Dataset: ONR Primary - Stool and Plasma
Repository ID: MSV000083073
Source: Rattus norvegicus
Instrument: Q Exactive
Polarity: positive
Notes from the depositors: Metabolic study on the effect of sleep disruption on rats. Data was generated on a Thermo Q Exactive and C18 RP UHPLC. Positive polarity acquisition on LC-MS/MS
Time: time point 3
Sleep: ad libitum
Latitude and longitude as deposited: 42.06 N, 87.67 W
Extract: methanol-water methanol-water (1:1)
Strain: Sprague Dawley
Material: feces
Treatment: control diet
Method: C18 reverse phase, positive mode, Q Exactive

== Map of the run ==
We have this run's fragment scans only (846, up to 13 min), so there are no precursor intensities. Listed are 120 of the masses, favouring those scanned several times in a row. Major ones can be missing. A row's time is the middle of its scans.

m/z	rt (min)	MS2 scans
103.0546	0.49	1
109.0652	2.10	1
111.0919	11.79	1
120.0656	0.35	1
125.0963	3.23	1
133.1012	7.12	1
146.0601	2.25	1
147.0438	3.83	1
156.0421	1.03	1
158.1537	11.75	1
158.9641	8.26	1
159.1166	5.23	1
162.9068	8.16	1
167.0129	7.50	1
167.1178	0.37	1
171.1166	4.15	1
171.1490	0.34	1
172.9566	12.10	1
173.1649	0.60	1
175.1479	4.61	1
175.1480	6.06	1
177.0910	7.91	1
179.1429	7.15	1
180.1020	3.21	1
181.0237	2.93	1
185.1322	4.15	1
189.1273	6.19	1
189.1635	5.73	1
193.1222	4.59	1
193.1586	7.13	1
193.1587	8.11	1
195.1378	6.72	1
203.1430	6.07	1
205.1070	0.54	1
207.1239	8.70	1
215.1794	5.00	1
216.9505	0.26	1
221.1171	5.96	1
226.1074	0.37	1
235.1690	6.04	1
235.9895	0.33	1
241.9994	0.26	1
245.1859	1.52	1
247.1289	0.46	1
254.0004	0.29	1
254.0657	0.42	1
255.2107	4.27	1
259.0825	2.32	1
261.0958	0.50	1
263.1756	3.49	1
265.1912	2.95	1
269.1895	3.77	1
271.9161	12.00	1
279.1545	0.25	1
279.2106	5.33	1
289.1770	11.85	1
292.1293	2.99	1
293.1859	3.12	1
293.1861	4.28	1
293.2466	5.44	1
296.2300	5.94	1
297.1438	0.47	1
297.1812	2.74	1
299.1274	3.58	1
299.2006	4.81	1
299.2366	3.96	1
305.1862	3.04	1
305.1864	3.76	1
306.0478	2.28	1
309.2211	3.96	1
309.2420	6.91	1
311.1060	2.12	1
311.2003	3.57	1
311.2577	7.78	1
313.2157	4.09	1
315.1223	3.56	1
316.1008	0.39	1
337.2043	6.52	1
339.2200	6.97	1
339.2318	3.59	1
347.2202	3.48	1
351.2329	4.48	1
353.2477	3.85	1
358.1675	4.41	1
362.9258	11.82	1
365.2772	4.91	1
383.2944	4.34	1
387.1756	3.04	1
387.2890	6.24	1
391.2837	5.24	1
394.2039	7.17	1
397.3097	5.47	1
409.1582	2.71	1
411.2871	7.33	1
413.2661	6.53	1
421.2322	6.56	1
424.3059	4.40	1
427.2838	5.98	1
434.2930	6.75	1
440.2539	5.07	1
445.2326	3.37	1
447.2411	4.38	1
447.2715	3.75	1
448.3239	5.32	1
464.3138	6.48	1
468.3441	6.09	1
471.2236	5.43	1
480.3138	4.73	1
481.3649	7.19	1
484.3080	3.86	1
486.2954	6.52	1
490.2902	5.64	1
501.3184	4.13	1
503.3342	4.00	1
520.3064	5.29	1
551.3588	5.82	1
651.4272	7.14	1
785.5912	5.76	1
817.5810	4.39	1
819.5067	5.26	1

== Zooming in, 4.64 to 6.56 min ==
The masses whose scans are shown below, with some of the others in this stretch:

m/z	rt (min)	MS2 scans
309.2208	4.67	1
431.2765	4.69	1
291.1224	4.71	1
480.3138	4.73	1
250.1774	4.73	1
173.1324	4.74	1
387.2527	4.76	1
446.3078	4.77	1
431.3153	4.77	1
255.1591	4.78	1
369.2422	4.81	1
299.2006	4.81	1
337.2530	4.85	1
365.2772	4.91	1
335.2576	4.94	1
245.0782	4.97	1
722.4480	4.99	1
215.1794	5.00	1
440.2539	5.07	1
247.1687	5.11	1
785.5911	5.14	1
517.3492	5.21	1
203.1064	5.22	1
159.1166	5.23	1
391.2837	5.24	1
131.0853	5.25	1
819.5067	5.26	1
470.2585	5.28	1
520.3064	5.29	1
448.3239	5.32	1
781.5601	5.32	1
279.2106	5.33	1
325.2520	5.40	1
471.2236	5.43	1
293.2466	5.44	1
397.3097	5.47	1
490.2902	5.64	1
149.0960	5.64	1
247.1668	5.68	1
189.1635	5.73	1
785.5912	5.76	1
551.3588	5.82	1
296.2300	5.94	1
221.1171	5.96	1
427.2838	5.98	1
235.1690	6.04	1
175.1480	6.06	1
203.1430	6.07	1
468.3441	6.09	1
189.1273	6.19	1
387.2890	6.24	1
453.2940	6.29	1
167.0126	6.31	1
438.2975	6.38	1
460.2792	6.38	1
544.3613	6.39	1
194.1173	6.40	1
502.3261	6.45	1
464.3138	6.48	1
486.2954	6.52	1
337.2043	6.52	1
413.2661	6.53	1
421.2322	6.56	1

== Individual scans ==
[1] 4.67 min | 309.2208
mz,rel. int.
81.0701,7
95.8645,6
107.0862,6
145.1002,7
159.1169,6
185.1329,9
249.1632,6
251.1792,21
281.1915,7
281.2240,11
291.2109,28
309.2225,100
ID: Tentative composition C22H29O+.
Assigned peaks:
  309.2225: C22H29O+ precursor
  291.2109: C22H27+ (H2O lost)
  251.1792: C19H23+ (C3H6O lost)
  249.1632: C19H21+ (C3H8O lost)
  185.1329: C14H17+ (C8H12O lost)
  159.1169: C12H15+ (C10H14O lost)
  107.0862: C8H11+
  81.0701: C6H9+

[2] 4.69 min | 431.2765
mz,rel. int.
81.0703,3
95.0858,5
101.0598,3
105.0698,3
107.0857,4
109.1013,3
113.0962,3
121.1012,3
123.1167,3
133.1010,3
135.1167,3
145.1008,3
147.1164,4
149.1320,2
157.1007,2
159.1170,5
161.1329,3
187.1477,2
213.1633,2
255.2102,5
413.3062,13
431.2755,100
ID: Likely formula C24H40O5 ([M+Na]+, ion C24H40NaO5+). Likely class: Steroids and steroid derivatives.
Assigned peaks:
  431.2755: C24H40NaO5+ precursor
  255.2102: C19H27+
  213.1633: C16H21+
  187.1477: C14H19+
  161.1329: C12H17+
  159.1170: C12H15+
  157.1007: C12H13+
  149.1320: C11H17+
  147.1164: C11H15+
  145.1008: C11H13+
  135.1167: C10H15+
  133.1010: C10H13+
  123.1167: C9H15+
  121.1012: C9H13+
  113.0962: C7H13O+
  109.1013: C8H13+
  107.0857: C8H11+
  105.0698: C8H9+
  101.0598: C5H9O2+
  95.0858: C7H11+
  81.0703: C6H9+
Candidates for C24H40O5 [M+Na]+, with the chance of each:
  cholic acid, CC(CCC(=O)O)C1CCC2C3C(O)CC4CC(O)CCC4(C)C3CC(O)C12C: 22%
  CC(C(=O)OCCO)C1CCC2C3C(O)CC4CC(O)CCC4(C)C3CCC12C: 5%
  3alpha,11beta,12beta-Trihydroxy-5beta-cholan-24-oic Acid, CC(CCC(=O)O)C1CCC2C3CCC4CC(O)CCC4(C)C3C(O)C(O)C12C: 4%
  6a,12a-Dihydroxylithocholic acid, CC(CCC(=O)O)C1CCC2C3CC(O)C4CC(O)CCC4(C)C3CC(O)C12C: 4%
  1,3,12-Trihydroxycholan-24-oic acid, CC(CCC(=O)O)C1CCC2C3CCC4CC(O)CC(O)C4(C)C3CC(O)C12C: 3%
  not listed: 62%

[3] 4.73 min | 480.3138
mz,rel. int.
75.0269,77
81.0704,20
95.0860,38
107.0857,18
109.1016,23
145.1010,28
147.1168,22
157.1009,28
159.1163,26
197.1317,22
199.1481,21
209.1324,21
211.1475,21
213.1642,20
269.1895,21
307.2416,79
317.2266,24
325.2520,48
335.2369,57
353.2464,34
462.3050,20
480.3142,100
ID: Likely formula C27H45NO4S ([M+H]+, ion C27H46NO4S+). Likely class: Steroids and steroid derivatives.
Assigned peaks:
  480.3142: C27H46NO4S+ precursor
  462.3050: C27H44NO3S+ (H2O lost)
  335.2369: C24H31O+
  325.2520: C23H33O+
  317.2266: C24H29+
  269.1895: C19H25O+
  213.1642: C16H21+
  211.1475: C16H19+
  209.1324: C16H17+
  199.1481: C15H19+
  159.1163: C12H15+
  157.1009: C12H13+
  147.1168: C11H15+
  145.1010: C11H13+
  109.1016: C8H13+
  107.0857: C8H11+
  95.0860: C7H11+
  81.0704: C6H9+
  75.0269: C3H7S+
Candidates for C27H45NO4S [M+H]+, with the chance of each:
  CSCCNC(=O)C=CC(C)C1CCC2C3C(O)C(O)C4CC(O)CCC4(C)C3CCC12C (in silico): 11%
  CSCCNC(=O)CC=C(C)C1CCC2C3C(O)CC4CC(O)CCC4(C)C3CC(O)C12C (in silico): 4%
  not listed: 85%

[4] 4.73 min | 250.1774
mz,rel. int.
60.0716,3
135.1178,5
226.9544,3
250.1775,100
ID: The ion is C13H25NNaO2+. This ion alone may not settle the call.

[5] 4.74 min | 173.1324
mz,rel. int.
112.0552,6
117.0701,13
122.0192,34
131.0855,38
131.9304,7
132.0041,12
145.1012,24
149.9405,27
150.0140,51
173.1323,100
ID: The ion is C13H17+. Possibly formed in the source.

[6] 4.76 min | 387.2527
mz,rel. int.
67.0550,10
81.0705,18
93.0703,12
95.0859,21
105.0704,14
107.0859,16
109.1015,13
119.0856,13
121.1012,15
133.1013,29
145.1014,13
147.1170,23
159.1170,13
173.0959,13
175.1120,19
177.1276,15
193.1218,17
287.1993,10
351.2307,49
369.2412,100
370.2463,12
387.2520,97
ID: Likely formula C24H34O4 ([M+H]+, ion C24H35O4+). Likely class: Steroids and steroid derivatives.
Assigned peaks:
  387.2520: C24H35O4+ precursor
  193.1218: C12H17O2+ (C12H18O2 lost)
  177.1276: C12H17O+
  175.1120: C12H15O+
  173.0959: C12H13O+
  159.1170: C12H15+
  147.1170: C11H15+
  145.1014: C11H13+
  133.1013: C10H13+
  121.1012: C9H13+
  119.0856: C9H11+
  109.1015: C8H13+
  107.0859: C8H11+
  105.0704: C8H9+
  95.0859: C7H11+
  93.0703: C7H9+
  81.0705: C6H9+
  67.0550: C5H7+

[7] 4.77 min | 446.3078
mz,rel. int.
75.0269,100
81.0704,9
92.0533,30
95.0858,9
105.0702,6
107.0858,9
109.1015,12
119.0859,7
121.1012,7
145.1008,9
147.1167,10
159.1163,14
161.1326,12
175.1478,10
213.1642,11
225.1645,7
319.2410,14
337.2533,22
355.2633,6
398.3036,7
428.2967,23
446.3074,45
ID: Tentative composition C27H44NO2S+.
Assigned peaks:
  446.3074: C27H44NO2S+ precursor
  355.2633: C24H35O2+ (C3H9NS lost)
  337.2533: C24H33O+
  225.1645: C17H21+
  213.1642: C16H21+
  175.1478: C13H19+
  161.1326: C12H17+
  159.1163: C12H15+
  147.1167: C11H15+
  145.1008: C11H13+
  121.1012: C9H13+
  119.0859: C9H11+
  109.1015: C8H13+
  107.0858: C8H11+
  105.0702: C8H9+
  95.0858: C7H11+
  92.0533: C3H10NS+
  81.0704: C6H9+
  75.0269: C3H7S+
Candidates, with the chance of each:
  CSCCNC(=O)CCC(C)C1CCC2C3C(O)C(O)C4CC(O)CCC4(C)C3CCC12C as [M+H-2H2O]+: 17%
  CSCCNC(=O)CCC(C)C1CCC2C3C(O)CC4CC(=O)CCC4(C)C3CCC12C as [M+H-H2O]+ (in silico): 6%
  not listed: 77%

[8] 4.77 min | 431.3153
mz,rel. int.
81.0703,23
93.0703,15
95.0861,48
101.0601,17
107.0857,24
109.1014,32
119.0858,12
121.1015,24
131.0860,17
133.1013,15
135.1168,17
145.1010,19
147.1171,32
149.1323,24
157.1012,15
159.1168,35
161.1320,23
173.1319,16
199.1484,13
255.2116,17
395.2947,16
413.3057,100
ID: Likely CC(CCCC(CO)C(=O)O)C1CCC2C3C(O)CC4CC(O)CCC4(C)C3CC(O)C12C or a close isomer (C27H46O6, [M+H-2H2O]+). Likely class: Steroids and steroid derivatives.
Assigned peaks:
  413.3057: C27H41O3+ (H2O lost)
  395.2947: C27H39O2+ (2 H2O lost)
  255.2116: C19H27+ (C8H16O4 lost)
  199.1484: C15H19+
  173.1319: C13H17+
  161.1320: C12H17+
  159.1168: C12H15+
  157.1012: C12H13+
  149.1323: C11H17+
  147.1171: C11H15+
  145.1010: C11H13+
  135.1168: C10H15+
  133.1013: C10H13+
  131.0860: C10H11+
  121.1015: C9H13+
  119.0858: C9H11+
  109.1014: C8H13+
  107.0857: C8H11+
  101.0601: C5H9O2+
  95.0861: C7H11+
  93.0703: C7H9+
  81.0703: C6H9+
Candidates for C27H46O6 [M+H-2H2O]+, with the chance of each:
  CC(CCCC(CO)C(=O)O)C1CCC2C3C(O)CC4CC(O)CCC4(C)C3CC(O)C12C: 31%
  CC(CCC(O)C(C)C(=O)O)C1CCC2C3C(O)CC4CC(O)CCC4(C)C3CC(O)C12C: 7%
  CC(CC(O)CC(C)C1CCC2C3C(O)CC4CC(O)CCC4(C)C3CC(O)C12C)C(=O)O: 4%
  not listed: 58%

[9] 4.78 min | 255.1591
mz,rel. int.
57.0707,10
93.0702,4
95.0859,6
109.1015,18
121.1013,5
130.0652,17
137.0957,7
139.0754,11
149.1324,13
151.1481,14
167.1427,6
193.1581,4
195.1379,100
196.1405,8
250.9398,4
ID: Likely formula C14H22O4 ([M+H]+, ion C14H23O4+). This scan alone may not settle the call.
Assigned peaks:
  195.1379: C12H19O2+ (C2H4O2 lost)
  193.1581: C13H21O+ (CH2O3 lost)
  167.1427: C11H19O+ (C3H4O3 lost)
  151.1481: C11H19+ (C3H4O4 lost)
  149.1324: C11H17+ (C3H6O4 lost)
  139.0754: C8H11O2+ (C6H12O2 lost)
  137.0957: C9H13O+ (C5H10O3 lost)
  121.1013: C9H13+ (C5H10O4 lost)
  109.1015: C8H13+ (C6H10O4 lost)
  95.0859: C7H11+ (C7H12O4 lost)
  93.0702: C7H9+ (C7H14O4 lost)
  57.0707: C4H9+ (C10H14O4 lost)

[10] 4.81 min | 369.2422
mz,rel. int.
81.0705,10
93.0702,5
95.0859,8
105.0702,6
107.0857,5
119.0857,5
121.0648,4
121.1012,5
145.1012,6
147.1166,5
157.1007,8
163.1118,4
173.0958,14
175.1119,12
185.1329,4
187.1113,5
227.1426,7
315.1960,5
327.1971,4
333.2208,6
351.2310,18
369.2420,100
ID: Appears at about the same time as scan 6, and together they fit one molecule, C24H34O4, as [M+H]+ there and [M+H-H2O]+ here. The ion is then C24H33O3+.
Assigned peaks:
  369.2420: C24H33O3+ precursor
  333.2208: C24H29O+ (2 H2O lost)
  327.1971: C21H27O3+ (C3H6 lost)
  315.1960: C20H27O3+ (C4H6 lost)
  227.1426: C16H19O+ (C8H14O2 lost)
  187.1113: C13H15O+ (C11H18O2 lost)
  185.1329: C14H17+ (C10H16O3 lost)
  175.1119: C12H15O+ (C12H18O2 lost)
  173.0958: C12H13O+ (C12H20O2 lost)
  163.1118: C11H15O+
  157.1007: C12H13+
  147.1166: C11H15+
  145.1012: C11H13+
  121.1012: C9H13+
  121.0648: C8H9O+
  119.0857: C9H11+
  107.0857: C8H11+
  105.0702: C8H9+
  95.0859: C7H11+
  93.0702: C7H9+
  81.0705: C6H9+

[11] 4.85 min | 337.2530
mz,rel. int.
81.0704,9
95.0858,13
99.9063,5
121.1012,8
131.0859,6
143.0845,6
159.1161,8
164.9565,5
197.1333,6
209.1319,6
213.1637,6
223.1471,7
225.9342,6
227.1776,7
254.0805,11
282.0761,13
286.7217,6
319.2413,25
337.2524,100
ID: The ion is C24H33O+. This scan alone may not settle the call.
Assigned peaks:
  337.2524: C24H33O+ precursor
  319.2413: C24H31+ (H2O lost)
  213.1637: C16H21+ (C8H12O lost)
  209.1319: C16H17+ (C8H16O lost)
  197.1333: C15H17+ (C9H16O lost)
  159.1161: C12H15+ (C12H18O lost)
  131.0859: C10H11+
  121.1012: C9H13+
  95.0858: C7H11+
  81.0704: C6H9+
Candidates for C24H36O3 [M+H-2H2O]+, with the chance of each:
  CC(CCC=O)C1CCC2C3C(=O)CC4CC(=O)CCC4(C)C3CCC12C: 5%
  CC(CCC=O)C1CCC2C3CCC4CC(=O)CCC4(C)C3CC(=O)C12C: 4%
  C=CCC(C)C1CCC2C3C(=O)CC4CC(O)CCC4(C)C3CC(=O)C12C (in silico): 3%
  not listed: 88%

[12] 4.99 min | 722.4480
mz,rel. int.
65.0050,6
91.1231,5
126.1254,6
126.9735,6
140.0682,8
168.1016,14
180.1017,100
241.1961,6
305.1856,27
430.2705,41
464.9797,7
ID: Formula candidates: C34H71NNaO9P2+, score 0.14. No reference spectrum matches.

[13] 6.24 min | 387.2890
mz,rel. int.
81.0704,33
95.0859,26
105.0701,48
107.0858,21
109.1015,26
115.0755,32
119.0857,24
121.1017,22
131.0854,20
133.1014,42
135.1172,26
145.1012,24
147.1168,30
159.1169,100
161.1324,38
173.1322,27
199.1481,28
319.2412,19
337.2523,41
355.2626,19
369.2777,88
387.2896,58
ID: Likely COC(=O)CCC(C)C1CCC2C3C(O)C(O)C4CC(O)CCC4(C)C3CCC12C or a close isomer (C25H42O5, [M+H-2H2O]+). Likely class: Steroids and steroid derivatives.
Assigned peaks:
  387.2896: C25H39O3+ precursor
  355.2626: C24H35O2+ (CH4O lost)
  337.2523: C24H33O+
  199.1481: C15H19+ (C10H20O3 lost)
  173.1322: C13H17+
  161.1324: C12H17+
  159.1169: C12H15+
  147.1168: C11H15+
  145.1012: C11H13+
  135.1172: C10H15+
  133.1014: C10H13+
  131.0854: C10H11+
  121.1017: C9H13+
  119.0857: C9H11+
  115.0755: C6H11O2+
  109.1015: C8H13+
  107.0858: C8H11+
  105.0701: C8H9+
  95.0859: C7H11+
  81.0704: C6H9+
Candidates, with the chance of each:
  COC(=O)CCC(C)C1CCC2C3C(O)C(O)C4CC(O)CCC4(C)C3CCC12C as [M+H-2H2O]+: 11%
  COC(=O)CCC(C)C1CCC2C3C(O)CC4(O)CC(O)CCC4(C)C3CCC12C as [M+H-2H2O]+: 8%
  COC(=O)CCC(C)C1CCC2C3CC(=O)C4CC(O)CCC4(C)C3CCC12C as [M+H-H2O]+: 4%
  not listed: 77%

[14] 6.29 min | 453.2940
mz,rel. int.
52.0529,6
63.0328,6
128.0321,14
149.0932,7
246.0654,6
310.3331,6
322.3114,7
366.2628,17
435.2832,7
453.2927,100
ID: Tentative composition C22H42N2NaO6+. This scan alone may not settle the call.
Assigned peaks:
  453.2927: C22H42N2NaO6+ precursor
  435.2832: C22H40N2NaO5+ (H2O lost)
  366.2628: C19H37NNaO4+ (C3H5NO2 lost)
  322.3114: C21H40NO+ (CH2NNaO5 lost)
  128.0321: C3H7NNaO3+

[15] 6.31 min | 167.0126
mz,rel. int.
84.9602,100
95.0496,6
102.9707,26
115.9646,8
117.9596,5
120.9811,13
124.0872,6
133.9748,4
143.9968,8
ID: Reads as inorganic or metal-containing ion.

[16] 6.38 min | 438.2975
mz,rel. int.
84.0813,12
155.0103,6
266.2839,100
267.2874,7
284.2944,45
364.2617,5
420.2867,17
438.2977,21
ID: [M+H]+ of LPE O-16:1, C21H44NO6P; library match, given at the level the spectrum supports. Belongs to ether lysophosphatidylethanolamine.
Assigned peaks:
  438.2977: C21H45NO6P+ precursor
  420.2867: C21H43NO5P+ (H2O lost)
  364.2617: C18H39NO4P+ (C3H6O2 lost)
  284.2944: C18H38NO+ (C3H7O5P lost)
  266.2839: C18H36N+ (C3H9O6P lost)
  155.0103: C3H8O5P+
  84.0813: C5H10N+

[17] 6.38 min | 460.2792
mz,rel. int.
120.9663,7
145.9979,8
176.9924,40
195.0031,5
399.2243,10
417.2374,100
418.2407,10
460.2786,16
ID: Comes out with scan 16, and the two masses fit one molecule, C21H44NO6P, as [M+H]+ there and [M+Na]+ here. A weak lead: LPE O-16:1, C21H44NO6P, [M+Na]+.
Assigned peaks:
  460.2786: C21H44NNaO6P+ precursor
  417.2374: C19H39NaO6P+ (C2H5N lost)
  195.0031: C3H9NaO6P+
  176.9924: C3H7NaO5P+
  145.9979: C2H6NNaO3P+

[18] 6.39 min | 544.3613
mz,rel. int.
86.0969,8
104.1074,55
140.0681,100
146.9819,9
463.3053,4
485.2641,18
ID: By mass alone: 104.1074 C5H14NO+, 86.0969 C5H12N+. No formula scored well. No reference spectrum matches.

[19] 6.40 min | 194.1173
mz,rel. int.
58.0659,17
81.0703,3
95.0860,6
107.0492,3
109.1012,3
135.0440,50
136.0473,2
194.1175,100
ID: [M]+ of C11H16NO2; best candidate, uncertain: (4-carboxyphenyl)methyl-trimethylazanium, C[N+](C)(C)Cc1ccc(C(=O)O)cc1.
Assigned peaks:
  194.1175: C11H16NO2+ precursor
  135.0440: C8H7O2+ (C3H9N lost)
  109.1012: C8H13+ (C3H3NO2 lost)
  107.0492: C7H7O+ (C4H9NO lost)
  95.0860: C7H11+ (C4H5NO2 lost)
  81.0703: C6H9+ (C5H7NO2 lost)
  58.0659: C3H8N+ (C8H8O2 lost)
Candidates for C11H16NO2 [M]+, with the chance of each:
  (4-carboxyphenyl)methyl-trimethylazanium, C[N+](C)(C)Cc1ccc(C(=O)O)cc1: 56%
  (3-carboxyphenyl)methyl-trimethylazanium, C[N+](C)(C)Cc1cccc(C(=O)O)c1: 6%
  not listed: 38%

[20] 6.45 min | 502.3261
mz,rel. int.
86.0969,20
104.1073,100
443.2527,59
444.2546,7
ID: Likely formula C24H50NO6P ([M+Na]+, ion C24H50NNaO6P+). Likely class: Glycerophospholipids.
Assigned peaks:
  443.2527: C21H41NaO6P+ (C3H9N lost)
  104.1073: C5H14NO+
  86.0969: C5H12N+

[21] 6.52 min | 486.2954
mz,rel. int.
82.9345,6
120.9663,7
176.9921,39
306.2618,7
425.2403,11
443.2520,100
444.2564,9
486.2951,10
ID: The ion is C23H46NNaO6P+.

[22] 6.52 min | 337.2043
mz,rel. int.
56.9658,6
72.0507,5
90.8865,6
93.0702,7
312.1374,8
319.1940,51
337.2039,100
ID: Tentative composition C19H30ClN2O+.
Assigned peaks:
  337.2039: C19H30ClN2O+ precursor
  319.1940: C19H28ClN2+ (H2O lost)
  93.0702: C7H9+
Candidates for C19H29ClN2O [M+H]+, with the chance of each:
  CN1CCN(CC(c2cccc(Cl)c2)C2(O)CCCCC2)CC1: 42%
  not listed: 58%

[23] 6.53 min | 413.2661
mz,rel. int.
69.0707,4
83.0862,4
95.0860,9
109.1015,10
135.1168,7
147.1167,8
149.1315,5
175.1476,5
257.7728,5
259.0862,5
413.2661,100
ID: Tentative composition C24H38NaO4+.
Assigned peaks:
  413.2661: C24H38NaO4+ precursor
  175.1476: C13H19+
  147.1167: C11H15+
  135.1168: C10H15+
  109.1015: C8H13+
  95.0860: C7H11+
  83.0862: C6H11+
  69.0707: C5H9+
Candidates for C24H38O4 [M+Na]+, with the chance of each:
  3beta,19-Dihydroxychol-5-en-24-oic Acid, CC(CCC(=O)O)C1CCC2C3CC=C4CC(O)CCC4(CO)C3CCC12C: 30%
  not listed: 70%

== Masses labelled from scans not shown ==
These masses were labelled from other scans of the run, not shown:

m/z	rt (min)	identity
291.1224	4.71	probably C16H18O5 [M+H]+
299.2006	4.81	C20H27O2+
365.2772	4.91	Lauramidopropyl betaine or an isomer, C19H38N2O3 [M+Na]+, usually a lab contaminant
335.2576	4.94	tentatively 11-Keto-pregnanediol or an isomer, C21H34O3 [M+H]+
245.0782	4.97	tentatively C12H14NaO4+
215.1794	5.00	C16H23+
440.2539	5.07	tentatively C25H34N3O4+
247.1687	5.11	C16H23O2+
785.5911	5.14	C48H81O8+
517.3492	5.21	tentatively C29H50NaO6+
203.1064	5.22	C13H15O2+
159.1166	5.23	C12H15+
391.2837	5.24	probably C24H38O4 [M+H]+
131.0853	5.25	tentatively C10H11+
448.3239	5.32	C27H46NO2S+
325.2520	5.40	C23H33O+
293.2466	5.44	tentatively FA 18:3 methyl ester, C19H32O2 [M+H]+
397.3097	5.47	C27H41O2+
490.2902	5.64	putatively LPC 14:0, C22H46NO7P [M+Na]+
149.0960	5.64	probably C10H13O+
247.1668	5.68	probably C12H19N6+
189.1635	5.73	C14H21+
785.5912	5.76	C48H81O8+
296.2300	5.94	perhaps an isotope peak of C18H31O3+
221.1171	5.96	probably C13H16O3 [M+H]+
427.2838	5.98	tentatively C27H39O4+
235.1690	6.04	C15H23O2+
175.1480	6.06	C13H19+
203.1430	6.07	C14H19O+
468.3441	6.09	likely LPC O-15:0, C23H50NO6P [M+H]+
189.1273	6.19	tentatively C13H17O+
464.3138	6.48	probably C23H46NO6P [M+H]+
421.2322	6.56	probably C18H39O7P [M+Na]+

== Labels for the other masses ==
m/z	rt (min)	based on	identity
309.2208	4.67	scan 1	tentatively C22H29O+
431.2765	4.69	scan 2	probably C24H40O5 [M+Na]+
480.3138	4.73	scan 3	probably C27H45NO4S [M+H]+
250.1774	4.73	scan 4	probably C13H25NNaO2+
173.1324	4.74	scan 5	probably C13H17+
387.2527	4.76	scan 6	probably C24H34O4 [M+H]+
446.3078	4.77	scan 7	tentatively C27H44NO2S+
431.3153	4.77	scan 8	likely CC(CCCC(CO)C(=O)O)C1CCC2C3C(O)CC4CC(O)CCC4(C)C3CC(O)C12C or an isomer, C27H46O6 [M+H-2H2O]+
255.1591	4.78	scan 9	probably C14H22O4 [M+H]+
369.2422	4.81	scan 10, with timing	probably [M+H-H2O]+ of the molecule that gives 387.2527 (C24H34O4)
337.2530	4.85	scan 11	probably C24H33O+
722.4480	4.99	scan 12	unknown
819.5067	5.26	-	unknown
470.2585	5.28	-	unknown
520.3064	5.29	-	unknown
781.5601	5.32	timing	probably [2M+H]+ of the molecule that gives 391.2837 (C24H38O4)
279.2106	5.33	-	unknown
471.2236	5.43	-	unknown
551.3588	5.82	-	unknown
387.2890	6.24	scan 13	likely COC(=O)CCC(C)C1CCC2C3C(O)C(O)C4CC(O)CCC4(C)C3CCC12C or an isomer, C25H42O5 [M+H-2H2O]+
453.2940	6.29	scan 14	tentatively C22H42N2NaO6+
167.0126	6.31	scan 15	probably an inorganic or metal-containing ion
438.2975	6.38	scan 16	putatively LPE O-16:1, C21H44NO6P [M+H]+
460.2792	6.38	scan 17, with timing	probably [M+Na]+ of the molecule that gives 438.2975 (putatively LPE O-16:1)
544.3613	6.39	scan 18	unknown
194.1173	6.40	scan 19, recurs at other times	tentatively (4-carboxyphenyl)methyl-trimethylazanium, C11H16NO2 [M]+, usually a lab contaminant (perhaps background, or a peak's tail)
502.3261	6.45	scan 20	probably C24H50NO6P [M+Na]+
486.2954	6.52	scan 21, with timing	probably [M+Na]+ of the molecule that gives 464.3138 (C23H46NO6P)
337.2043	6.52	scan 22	tentatively C19H30ClN2O+
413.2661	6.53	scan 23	tentatively C24H38NaO4+

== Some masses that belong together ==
- At 4.76 min, 2 masses probably come from one molecule, C24H34O4: 387.2527 [M+H]+ and 369.2422 [M+H-H2O]+.
- At 5.24 min, 2 masses probably come from one molecule, C24H38O4: 391.2837 [M+H]+ and 781.5601 [2M+H]+.
- At 6.38 min, 2 masses probably come from one molecule, putatively LPE O-16:1 (C21H44NO6P): 438.2975 [M+H]+ and 460.2792 [M+Na]+.
- At 6.48 min, 2 masses probably come from one molecule, C23H46NO6P: 464.3138 [M+H]+ and 486.2954 [M+Na]+.